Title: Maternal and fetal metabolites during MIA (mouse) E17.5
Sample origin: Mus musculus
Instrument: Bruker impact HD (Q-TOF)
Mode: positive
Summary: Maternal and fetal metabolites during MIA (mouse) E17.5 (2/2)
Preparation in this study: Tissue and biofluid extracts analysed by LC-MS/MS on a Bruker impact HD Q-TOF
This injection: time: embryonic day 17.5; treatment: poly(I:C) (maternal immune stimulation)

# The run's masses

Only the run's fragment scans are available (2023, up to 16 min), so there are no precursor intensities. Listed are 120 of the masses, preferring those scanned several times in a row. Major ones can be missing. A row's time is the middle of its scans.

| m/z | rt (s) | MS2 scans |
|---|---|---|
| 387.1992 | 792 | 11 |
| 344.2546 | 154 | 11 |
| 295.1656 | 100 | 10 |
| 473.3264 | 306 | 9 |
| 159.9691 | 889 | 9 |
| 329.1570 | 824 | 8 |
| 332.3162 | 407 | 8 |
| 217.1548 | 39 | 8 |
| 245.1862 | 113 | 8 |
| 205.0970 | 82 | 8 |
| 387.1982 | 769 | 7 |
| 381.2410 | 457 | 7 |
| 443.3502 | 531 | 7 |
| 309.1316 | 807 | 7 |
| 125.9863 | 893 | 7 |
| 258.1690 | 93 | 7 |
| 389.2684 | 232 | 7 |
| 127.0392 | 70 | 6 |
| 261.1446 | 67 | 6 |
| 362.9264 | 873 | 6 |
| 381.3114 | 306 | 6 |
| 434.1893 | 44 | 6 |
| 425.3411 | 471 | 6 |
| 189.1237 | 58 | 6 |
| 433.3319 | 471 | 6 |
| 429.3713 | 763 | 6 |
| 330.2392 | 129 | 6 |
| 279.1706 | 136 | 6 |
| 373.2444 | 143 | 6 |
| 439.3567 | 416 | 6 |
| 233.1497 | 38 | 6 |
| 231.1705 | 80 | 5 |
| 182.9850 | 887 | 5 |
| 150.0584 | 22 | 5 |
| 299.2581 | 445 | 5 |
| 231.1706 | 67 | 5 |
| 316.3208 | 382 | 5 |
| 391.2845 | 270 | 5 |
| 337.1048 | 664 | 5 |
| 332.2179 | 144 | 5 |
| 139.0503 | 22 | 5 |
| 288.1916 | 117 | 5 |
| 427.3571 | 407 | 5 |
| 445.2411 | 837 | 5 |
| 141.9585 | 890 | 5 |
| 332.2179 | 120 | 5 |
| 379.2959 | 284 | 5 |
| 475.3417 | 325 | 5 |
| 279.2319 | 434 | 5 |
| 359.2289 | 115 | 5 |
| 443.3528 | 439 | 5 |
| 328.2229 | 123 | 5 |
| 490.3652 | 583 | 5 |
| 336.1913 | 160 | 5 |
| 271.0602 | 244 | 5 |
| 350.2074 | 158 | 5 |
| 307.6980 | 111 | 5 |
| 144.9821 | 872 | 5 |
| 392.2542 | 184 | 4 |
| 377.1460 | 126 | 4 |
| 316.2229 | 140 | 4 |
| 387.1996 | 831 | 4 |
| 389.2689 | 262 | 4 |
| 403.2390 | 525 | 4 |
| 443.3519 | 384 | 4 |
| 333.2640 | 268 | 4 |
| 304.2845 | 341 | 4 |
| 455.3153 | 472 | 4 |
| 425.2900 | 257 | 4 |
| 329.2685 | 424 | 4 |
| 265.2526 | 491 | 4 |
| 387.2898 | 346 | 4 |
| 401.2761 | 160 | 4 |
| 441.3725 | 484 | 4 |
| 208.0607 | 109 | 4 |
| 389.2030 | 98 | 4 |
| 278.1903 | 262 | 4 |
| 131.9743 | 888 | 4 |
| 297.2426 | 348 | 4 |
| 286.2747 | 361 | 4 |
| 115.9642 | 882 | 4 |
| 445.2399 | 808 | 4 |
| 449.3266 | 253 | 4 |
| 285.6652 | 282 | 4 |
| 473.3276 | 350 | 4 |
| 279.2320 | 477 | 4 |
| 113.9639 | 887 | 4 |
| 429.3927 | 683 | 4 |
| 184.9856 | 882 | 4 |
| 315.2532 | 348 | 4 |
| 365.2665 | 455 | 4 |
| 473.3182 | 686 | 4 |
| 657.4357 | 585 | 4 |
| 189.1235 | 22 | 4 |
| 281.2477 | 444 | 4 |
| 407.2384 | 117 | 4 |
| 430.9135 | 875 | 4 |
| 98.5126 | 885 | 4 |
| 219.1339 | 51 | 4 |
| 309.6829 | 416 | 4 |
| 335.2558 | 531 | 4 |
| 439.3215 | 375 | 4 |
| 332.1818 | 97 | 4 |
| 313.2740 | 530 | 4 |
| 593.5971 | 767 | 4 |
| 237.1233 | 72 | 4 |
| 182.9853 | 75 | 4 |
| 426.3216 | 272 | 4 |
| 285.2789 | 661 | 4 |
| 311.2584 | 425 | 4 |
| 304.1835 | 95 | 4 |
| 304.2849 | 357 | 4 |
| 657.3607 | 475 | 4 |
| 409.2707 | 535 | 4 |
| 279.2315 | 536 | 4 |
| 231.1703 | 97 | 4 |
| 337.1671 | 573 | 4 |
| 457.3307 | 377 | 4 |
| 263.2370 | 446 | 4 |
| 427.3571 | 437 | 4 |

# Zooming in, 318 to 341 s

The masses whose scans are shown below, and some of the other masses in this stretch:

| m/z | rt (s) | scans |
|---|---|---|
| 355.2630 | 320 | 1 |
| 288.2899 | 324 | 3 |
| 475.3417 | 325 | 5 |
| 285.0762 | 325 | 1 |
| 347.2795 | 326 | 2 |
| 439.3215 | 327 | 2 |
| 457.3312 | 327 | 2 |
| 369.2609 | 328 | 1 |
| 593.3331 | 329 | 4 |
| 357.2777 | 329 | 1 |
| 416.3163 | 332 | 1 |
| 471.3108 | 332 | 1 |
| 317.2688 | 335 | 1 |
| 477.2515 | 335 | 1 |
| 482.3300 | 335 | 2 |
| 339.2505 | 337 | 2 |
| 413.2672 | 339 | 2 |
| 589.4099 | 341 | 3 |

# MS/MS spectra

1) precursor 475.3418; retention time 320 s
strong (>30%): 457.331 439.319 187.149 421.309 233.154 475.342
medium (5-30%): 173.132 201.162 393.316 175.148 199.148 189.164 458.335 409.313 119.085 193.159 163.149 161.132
C29H47O5+; most likely C29H46O5 as [M+H]+. No structure assigned.
Annotated peaks:
  475.342 precursor
  457.331 C29H45O4+ (loss of H2O)
  439.319 C29H43O3+ (loss of 2 H2O)
  421.309 C29H41O2+ (loss of 3 H2O)
  409.313 C28H41O2+
  393.316 C28H41O+
  233.154 C15H21O2+
  199.148 C15H19+
  193.159 C13H21O+
  189.164 C14H21+
  187.149 C14H19+
  175.148 C13H19+
  173.132 C13H17+
  163.149 C12H19+
  161.132 C12H17+
  119.085 C9H11+

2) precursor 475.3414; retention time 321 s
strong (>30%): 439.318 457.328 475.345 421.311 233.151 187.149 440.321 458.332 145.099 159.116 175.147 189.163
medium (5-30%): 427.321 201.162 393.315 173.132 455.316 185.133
C29H47O5+; most likely C29H46O5 as [M+H]+. No structure assigned.
Annotated peaks:
  475.345 precursor
  457.328 C29H45O4+ (loss of H2O)
  439.318 C29H43O3+ (loss of 2 H2O)
  427.321 C28H43O3+ (loss of CH4O2)
  421.311 C29H41O2+ (loss of 3 H2O)
  393.315 C28H41O+
  189.163 C14H21+
  187.149 C14H19+
  185.133 C14H17+
  175.147 C13H19+
  173.132 C13H17+
  159.116 C12H15+

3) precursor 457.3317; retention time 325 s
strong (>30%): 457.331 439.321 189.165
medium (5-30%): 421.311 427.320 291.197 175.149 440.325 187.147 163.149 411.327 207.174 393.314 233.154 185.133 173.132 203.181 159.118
Comes out with scan 1, and the two masses fit one molecule, C29H46O5, as [M+H]+ there and [M+H-H2O]+ here. That would make the ion C29H45O4+.
Annotated peaks:
  457.331 precursor
  439.321 C29H43O3+ (loss of H2O)
  427.320 C28H43O3+ (loss of CH2O)
  421.311 C29H41O2+ (loss of 2 H2O)
  411.327 C28H43O2+ (loss of CH2O2)
  393.314 C28H41O+ (loss of CH2O2 + H2O)
  291.197 C18H27O3+
  233.154 C15H21O2+
  207.174 C14H23O+
  203.181 C15H23+
  189.165 C14H21+
  187.147 C14H19+
  185.133 C14H17+
  175.149 C13H19+
  173.132 C13H17+
  163.149 C12H19+
  159.118 C12H15+

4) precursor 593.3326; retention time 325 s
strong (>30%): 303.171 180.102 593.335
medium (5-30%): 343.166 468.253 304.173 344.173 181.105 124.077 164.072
C33H45N4O6+; most likely C33H44N4O6 as [M+H]+. No structure assigned. Class: Tetrapyrroles and derivatives.
Annotated peaks:
  593.335 precursor
  343.166 C19H23N2O4+
  303.171 C17H23N2O3+
  180.102 C10H14NO2+
  164.072 C9H10NO2+
  124.077 C7H10NO+
Ranked candidates for C33H44N4O6 [M+H]+:
  Urobilinogen, CCC1=C(C)C(Cc2[nH]c(Cc3[nH]c(CC4NC(=O)C(C)=C4CC)c(C)c3CCC(=O)O)c(CCC(=O)O)c2C)NC1=O (59%)
  CCC1=C(C)C(Cc2[nH]c(Cc3[nH]c(CC4NC(=O)C(CC)=C4C)c(C)c3CCC(=O)O)c(CCC(=O)O)c2C)NC1=O (6%)
  not listed (35%)

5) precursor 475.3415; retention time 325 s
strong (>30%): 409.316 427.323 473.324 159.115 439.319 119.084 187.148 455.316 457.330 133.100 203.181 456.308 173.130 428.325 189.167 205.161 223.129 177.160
Composition C29H47O5+; not identified further.

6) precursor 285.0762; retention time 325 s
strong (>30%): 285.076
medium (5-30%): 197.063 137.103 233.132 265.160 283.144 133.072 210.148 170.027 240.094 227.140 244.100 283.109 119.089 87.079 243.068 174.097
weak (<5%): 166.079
Tentative composition C16H13O5+. This scan alone may not settle the call.

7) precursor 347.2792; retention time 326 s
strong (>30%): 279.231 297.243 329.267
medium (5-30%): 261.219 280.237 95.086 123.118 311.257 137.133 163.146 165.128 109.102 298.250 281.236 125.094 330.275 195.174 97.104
C19H39O5+; most likely C19H38O5 as [M+H]+. No structure assigned. Class: Fatty Acyls.
Annotated peaks:
  329.267 C19H37O4+ (loss of H2O)
  311.257 C19H35O3+ (loss of 2 H2O)
  297.243 C18H33O3+
  279.231 C18H31O2+
  165.128 C11H17O+
  137.133 C10H17+
  123.118 C9H15+
  109.102 C8H13+
  95.086 C7H11+
Ranked candidates for C19H38O5 [M+H]+:
  methyl 9,10,18-trihydroxyoctadecanoate, COC(=O)CCCCCCCC(O)C(O)CCCCCCCCO (6%)
  10,18-dihydroxy-9-methoxyoctadecanoic acid, COC(CCCCCCCC(=O)O)C(O)CCCCCCCCO (4%)
  methyl (9S,12S,13S)-9,12,13-trihydroxyoctadecanoate, CCCCCC(O)C(O)CCC(O)CCCCCCCC(=O)OC (3%)
  not listed (87%)

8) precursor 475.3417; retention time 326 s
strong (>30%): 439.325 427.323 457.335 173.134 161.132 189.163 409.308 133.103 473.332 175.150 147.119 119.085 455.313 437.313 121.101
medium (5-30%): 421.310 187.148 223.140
Tentative composition C29H47O5+.
Annotated peaks:
  457.335 C29H45O4+ (loss of H2O)
  439.325 C29H43O3+ (loss of 2 H2O)
  427.323 C28H43O3+ (loss of CH4O2)
  421.310 C29H41O2+ (loss of 3 H2O)
  409.308 C28H41O2+
  189.163 C14H21+
  187.148 C14H19+
  175.150 C13H19+
  173.134 C13H17+
  161.132 C12H17+
  133.103 C10H13+
  121.101 C9H13+
  119.085 C9H11+

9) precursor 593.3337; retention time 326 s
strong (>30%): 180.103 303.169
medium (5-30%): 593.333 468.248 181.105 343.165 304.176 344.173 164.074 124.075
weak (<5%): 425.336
[M+H]+ of C33H44N4O6; a weak lead is Urobilinogen, CCC1=C(C)C(Cc2[nH]c(Cc3[nH]c(CC4NC(=O)C(C)=C4CC)c(C)c3CCC(=O)O)c(CCC(=O)O)c2C)NC1=O or something close to it. Class: Tetrapyrroles and derivatives.
Annotated peaks:
  593.333 precursor
  468.248 C26H34N3O5+
  343.165 C19H23N2O4+
  304.176 C14H26NO6+
  180.103 C10H14NO2+
  124.075 C7H10NO+
Ranked candidates for C33H44N4O6 [M+H]+:
  Urobilinogen, CCC1=C(C)C(Cc2[nH]c(Cc3[nH]c(CC4NC(=O)C(C)=C4CC)c(C)c3CCC(=O)O)c(CCC(=O)O)c2C)NC1=O (37%)
  CCC1=C(C)C(Cc2[nH]c(Cc3[nH]c(CC4NC(=O)C(CC)=C4C)c(C)c3CCC(=O)O)c(CCC(=O)O)c2C)NC1=O (14%)
  not listed (49%)

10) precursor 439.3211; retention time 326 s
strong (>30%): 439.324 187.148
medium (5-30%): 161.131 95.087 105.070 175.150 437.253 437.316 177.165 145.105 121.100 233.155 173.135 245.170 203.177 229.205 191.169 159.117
Composition C29H43O3+; not identified further.

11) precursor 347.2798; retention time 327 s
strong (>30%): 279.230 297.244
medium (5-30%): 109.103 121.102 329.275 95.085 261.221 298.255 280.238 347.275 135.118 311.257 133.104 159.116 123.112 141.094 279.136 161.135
Tentative composition C19H39O5+. Class: Fatty Acyls.
Annotated peaks:
  347.275 precursor
  311.257 C19H35O3+ (loss of 2 H2O)
  297.244 C18H33O3+
  279.230 C18H31O2+
  261.221 C18H29O+
  159.116 C12H15+
  135.118 C10H15+
  121.102 C9H13+
  95.085 C7H11+
Ranked candidates for C19H38O5 [M+H]+:
  methyl 9,10,18-trihydroxyoctadecanoate, COC(=O)CCCCCCCC(O)C(O)CCCCCCCCO (13%)
  methyl (9S,12S,13S)-9,12,13-trihydroxyoctadecanoate, CCCCCC(O)C(O)CCC(O)CCCCCCCC(=O)OC (11%)
  methyl 9,10,12-trihydroxyoctadecanoate, CCCCCCC(O)CC(O)C(O)CCCCCCCC(=O)OC (10%)
  methyl 9,10,11-trihydroxyoctadecanoate, CCCCCCCC(O)C(O)C(O)CCCCCCCC(=O)OC (7%)
  methyl 11,12,13-trihydroxyoctadecanoate, CCCCCC(O)C(O)C(O)CCCCCCCCCC(=O)OC (6%)
  not listed (53%)

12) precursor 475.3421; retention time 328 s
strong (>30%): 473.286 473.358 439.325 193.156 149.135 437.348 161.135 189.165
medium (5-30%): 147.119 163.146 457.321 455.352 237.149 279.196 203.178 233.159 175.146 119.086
Tentative composition C29H47O5+. Some main peaks are unassigned, so the spectrum may be mixed.

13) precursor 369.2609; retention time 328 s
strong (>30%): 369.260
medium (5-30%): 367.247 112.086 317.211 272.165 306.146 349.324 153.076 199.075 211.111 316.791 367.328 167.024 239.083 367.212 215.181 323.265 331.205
Elutes with scan 7, and together they fit one molecule, C19H38O5, as [M+H]+ there and [M+Na]+ here. That would make the ion C19H38NaO5+.

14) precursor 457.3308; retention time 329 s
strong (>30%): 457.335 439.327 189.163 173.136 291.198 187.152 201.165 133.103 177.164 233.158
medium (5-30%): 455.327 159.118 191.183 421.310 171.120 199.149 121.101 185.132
Comes out with scan 1, and together they fit one molecule, C29H46O5, as [M+H]+ there and [M+H-H2O]+ here. So this ion is probably C29H45O4+.

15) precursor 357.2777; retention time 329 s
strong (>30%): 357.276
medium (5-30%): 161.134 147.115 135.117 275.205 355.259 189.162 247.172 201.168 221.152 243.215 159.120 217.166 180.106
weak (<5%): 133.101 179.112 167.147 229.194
Tentative composition C24H37O2+.

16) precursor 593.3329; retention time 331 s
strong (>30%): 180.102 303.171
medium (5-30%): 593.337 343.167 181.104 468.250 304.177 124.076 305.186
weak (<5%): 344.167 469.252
C33H45N4O6+; most likely C33H44N4O6 as [M+H]+. No structure assigned. Class: Tetrapyrroles and derivatives.
Annotated peaks:
  593.337 precursor
  344.167 C23H22NO2+
  305.186 C17H25N2O3+
  303.171 C17H23N2O3+
  180.102 C10H14NO2+
  124.076 C7H10NO+
Ranked candidates for C33H44N4O6 [M+H]+:
  Urobilinogen, CCC1=C(C)C(Cc2[nH]c(Cc3[nH]c(CC4NC(=O)C(C)=C4CC)c(C)c3CCC(=O)O)c(CCC(=O)O)c2C)NC1=O (57%)
  CCC1=C(C)C(Cc2[nH]c(Cc3[nH]c(CC4NC(=O)C(CC)=C4C)c(C)c3CCC(=O)O)c(CCC(=O)O)c2C)NC1=O (6%)
  not listed (37%)

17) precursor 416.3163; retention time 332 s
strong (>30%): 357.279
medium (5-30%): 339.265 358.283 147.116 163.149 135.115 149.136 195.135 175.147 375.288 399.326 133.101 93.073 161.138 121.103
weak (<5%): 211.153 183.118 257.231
Composition C26H42NO3+; not identified further. Class: Steroids and steroid derivatives. This scan alone may not settle the call.
Annotated peaks:
  375.288 C24H39O3+ (loss of C2H3N)
  357.279 C24H37O2+ (loss of C2H5NO)
  183.118 C14H15+
  163.149 C12H19+
  133.101 C10H13+

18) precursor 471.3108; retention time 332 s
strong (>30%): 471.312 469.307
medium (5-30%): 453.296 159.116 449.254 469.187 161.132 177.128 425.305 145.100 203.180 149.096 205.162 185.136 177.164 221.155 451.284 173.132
Tentative composition C29H43O5+.

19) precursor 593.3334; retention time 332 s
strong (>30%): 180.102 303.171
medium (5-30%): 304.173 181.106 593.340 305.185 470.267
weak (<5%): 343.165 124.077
C33H45N4O6+; most likely C33H44N4O6 as [M+H]+. No structure assigned. Class: Tetrapyrroles and derivatives.
Annotated peaks:
  593.340 precursor
  343.165 C19H23N2O4+
  303.171 C17H23N2O3+
  180.102 C10H14NO2+
Ranked candidates for C33H44N4O6 [M+H]+:
  Urobilinogen, CCC1=C(C)C(Cc2[nH]c(Cc3[nH]c(CC4NC(=O)C(C)=C4CC)c(C)c3CCC(=O)O)c(CCC(=O)O)c2C)NC1=O (56%)
  CCC1=C(C)C(Cc2[nH]c(Cc3[nH]c(CC4NC(=O)C(CC)=C4C)c(C)c3CCC(=O)O)c(CCC(=O)O)c2C)NC1=O (6%)
  not listed (38%)

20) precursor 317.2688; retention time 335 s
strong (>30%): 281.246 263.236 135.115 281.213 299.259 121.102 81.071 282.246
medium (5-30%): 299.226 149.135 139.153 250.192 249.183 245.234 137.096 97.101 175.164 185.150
[M+H]+ of C18H36O4; a weak lead is 9,10-Dihydroxystearic acid, CCCCCCCCC(O)C(O)CCCCCCCC(=O)O or something close to it. Some main peaks are unassigned, so the spectrum may be mixed.

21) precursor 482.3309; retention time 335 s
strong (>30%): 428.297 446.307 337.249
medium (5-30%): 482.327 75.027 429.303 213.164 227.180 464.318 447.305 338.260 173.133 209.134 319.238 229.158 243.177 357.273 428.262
[M+H]+ of C27H47NO4S; a weak lead is CSCCNC(=O)CCC(C)C1CCC2C3C(O)CC4CC(O)CCC4(C)C3CC(O)C12C or something close to it. Class: Steroids and steroid derivatives.
Annotated peaks:
  482.327 precursor
  464.318 C27H46NO3S+ (loss of H2O)
  446.307 C27H44NO2S+ (loss of 2 H2O)
  428.297 C27H42NOS+ (loss of 3 H2O)
  243.177 C14H27OS+
  229.158 C16H21O+
  227.180 C17H23+
  213.164 C16H21+
  209.134 C16H17+
  173.133 C13H17+
  75.027 C3H7S+
Ranked candidates for C27H47NO4S [M+H]+:
  CSCCNC(=O)CCC(C)C1CCC2C3C(O)CC4CC(O)CCC4(C)C3CC(O)C12C (41%)
  CSCCNC(=O)CCC(C)C1CCC2C3C(O)C(O)C4CC(O)CCC4(C)C3CCC12C (12%)
  not listed (47%)

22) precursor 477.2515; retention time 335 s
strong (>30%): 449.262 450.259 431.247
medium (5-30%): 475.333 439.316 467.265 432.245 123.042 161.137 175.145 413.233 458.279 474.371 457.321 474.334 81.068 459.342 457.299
Mass differences fit CH2O2 to 431.247, CH2O2 + H2O to 413.233.

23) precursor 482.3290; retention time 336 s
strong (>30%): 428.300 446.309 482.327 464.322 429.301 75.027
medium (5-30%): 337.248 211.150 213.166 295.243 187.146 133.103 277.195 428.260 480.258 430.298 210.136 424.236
[M+H]+ of C27H47NO4S; a weak lead is CSCCNC(=O)CCC(C)C1CCC2C3C(O)CC4CC(O)CCC4(C)C3CC(O)C12C or something close to it. Class: Steroids and steroid derivatives.
Annotated peaks:
  482.327 precursor
  464.322 C27H46NO3S+ (loss of H2O)
  446.309 C27H44NO2S+ (loss of 2 H2O)
  430.298 C23H44NO4S+ (loss of C4H4)
  428.300 C27H42NOS+ (loss of 3 H2O)
  213.166 C16H21+
  211.150 C16H19+
  75.027 C3H7S+
Ranked candidates for C27H47NO4S [M+H]+:
  CSCCNC(=O)CCC(C)C1CCC2C3C(O)CC4CC(O)CCC4(C)C3CC(O)C12C (41%)
  CSCCNC(=O)CCC(C)C1CCC2C3C(O)C(O)C4CC(O)CCC4(C)C3CCC12C (12%)
  not listed (47%)

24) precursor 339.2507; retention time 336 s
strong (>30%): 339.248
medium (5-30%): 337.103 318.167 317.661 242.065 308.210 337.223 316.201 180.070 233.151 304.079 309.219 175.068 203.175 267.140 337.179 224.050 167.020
Appears at about the same time as scan 20, and together they fit one molecule, C18H36O4, as [M+H]+ there and [M+Na]+ here. So this ion is probably C18H36NaO4+.

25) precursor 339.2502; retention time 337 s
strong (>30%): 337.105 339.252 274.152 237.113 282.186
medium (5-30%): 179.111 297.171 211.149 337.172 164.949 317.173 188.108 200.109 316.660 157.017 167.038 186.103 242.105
Appears at about the same time as scan 20, and the two masses fit one molecule, C18H36O4, as [M+H]+ there and [M+Na]+ here. That would make the ion C18H36NaO4+.

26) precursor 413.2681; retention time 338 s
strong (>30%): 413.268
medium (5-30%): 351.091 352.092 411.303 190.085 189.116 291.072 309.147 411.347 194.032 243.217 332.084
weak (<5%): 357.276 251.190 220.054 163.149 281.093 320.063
Tentative composition C24H38NaO4+. Another ion of the same compound would help confirm this.

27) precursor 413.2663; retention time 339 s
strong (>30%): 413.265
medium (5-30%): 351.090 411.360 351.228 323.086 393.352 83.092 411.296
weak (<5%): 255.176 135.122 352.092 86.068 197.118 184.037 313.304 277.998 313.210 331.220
Composition C24H38NaO4+; not identified further. Another ion of the same compound would help confirm this.

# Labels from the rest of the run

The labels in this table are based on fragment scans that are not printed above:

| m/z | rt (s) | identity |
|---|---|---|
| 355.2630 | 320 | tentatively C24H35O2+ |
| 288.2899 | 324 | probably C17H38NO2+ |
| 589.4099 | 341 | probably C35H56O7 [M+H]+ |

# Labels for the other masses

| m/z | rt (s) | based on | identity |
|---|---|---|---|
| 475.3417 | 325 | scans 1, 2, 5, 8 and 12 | probably C29H46O5 [M+H]+ |
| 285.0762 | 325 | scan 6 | tentatively C16H13O5+ |
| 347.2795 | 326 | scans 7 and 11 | probably C19H38O5 [M+H]+ |
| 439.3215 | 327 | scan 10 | probably C29H43O3+ |
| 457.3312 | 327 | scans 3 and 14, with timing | probably [M+H-H2O]+ of the molecule that gives 475.3417 (C29H46O5) |
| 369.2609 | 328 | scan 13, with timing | probably [M+Na]+ of the molecule that gives 347.2795 (C19H38O5) |
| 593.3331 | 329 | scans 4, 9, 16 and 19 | tentatively Urobilinogen or an isomer, C33H44N4O6 [M+H]+ |
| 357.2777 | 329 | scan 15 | tentatively C24H37O2+ |
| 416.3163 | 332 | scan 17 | probably C26H42NO3+ |
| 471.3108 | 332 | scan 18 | tentatively C29H43O5+ |
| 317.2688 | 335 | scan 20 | tentatively 9,10-Dihydroxystearic acid or an isomer, C18H36O4 [M+H]+ (the spectrum may be mixed) |
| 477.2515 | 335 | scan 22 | unknown |
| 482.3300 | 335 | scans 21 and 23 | tentatively CSCCNC(=O)CCC(C)C1CCC2C3C(O)CC4CC(O)CCC4(C)C3CC(O)C12C or an isomer, C27H47NO4S [M+H]+ |
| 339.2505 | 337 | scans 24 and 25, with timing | probably [M+Na]+ of the molecule that gives 317.2688 (tentatively 9,10-Dihydroxystearic acid or an isomer) |
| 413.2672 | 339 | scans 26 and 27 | tentatively C24H38NaO4+ |

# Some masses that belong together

- At 325 s, 2 masses probably come from one molecule, C29H46O5: 475.3417 [M+H]+ and 457.3312 [M+H-H2O]+.
- At 326 s, 2 masses probably come from one molecule, C19H38O5: 347.2795 [M+H]+ and 369.2609 [M+Na]+.
- At 335 s, 2 masses probably come from one molecule, tentatively 9,10-Dihydroxystearic acid or an isomer (C18H36O4): 317.2688 [M+H]+ and 339.2505 [M+Na]+.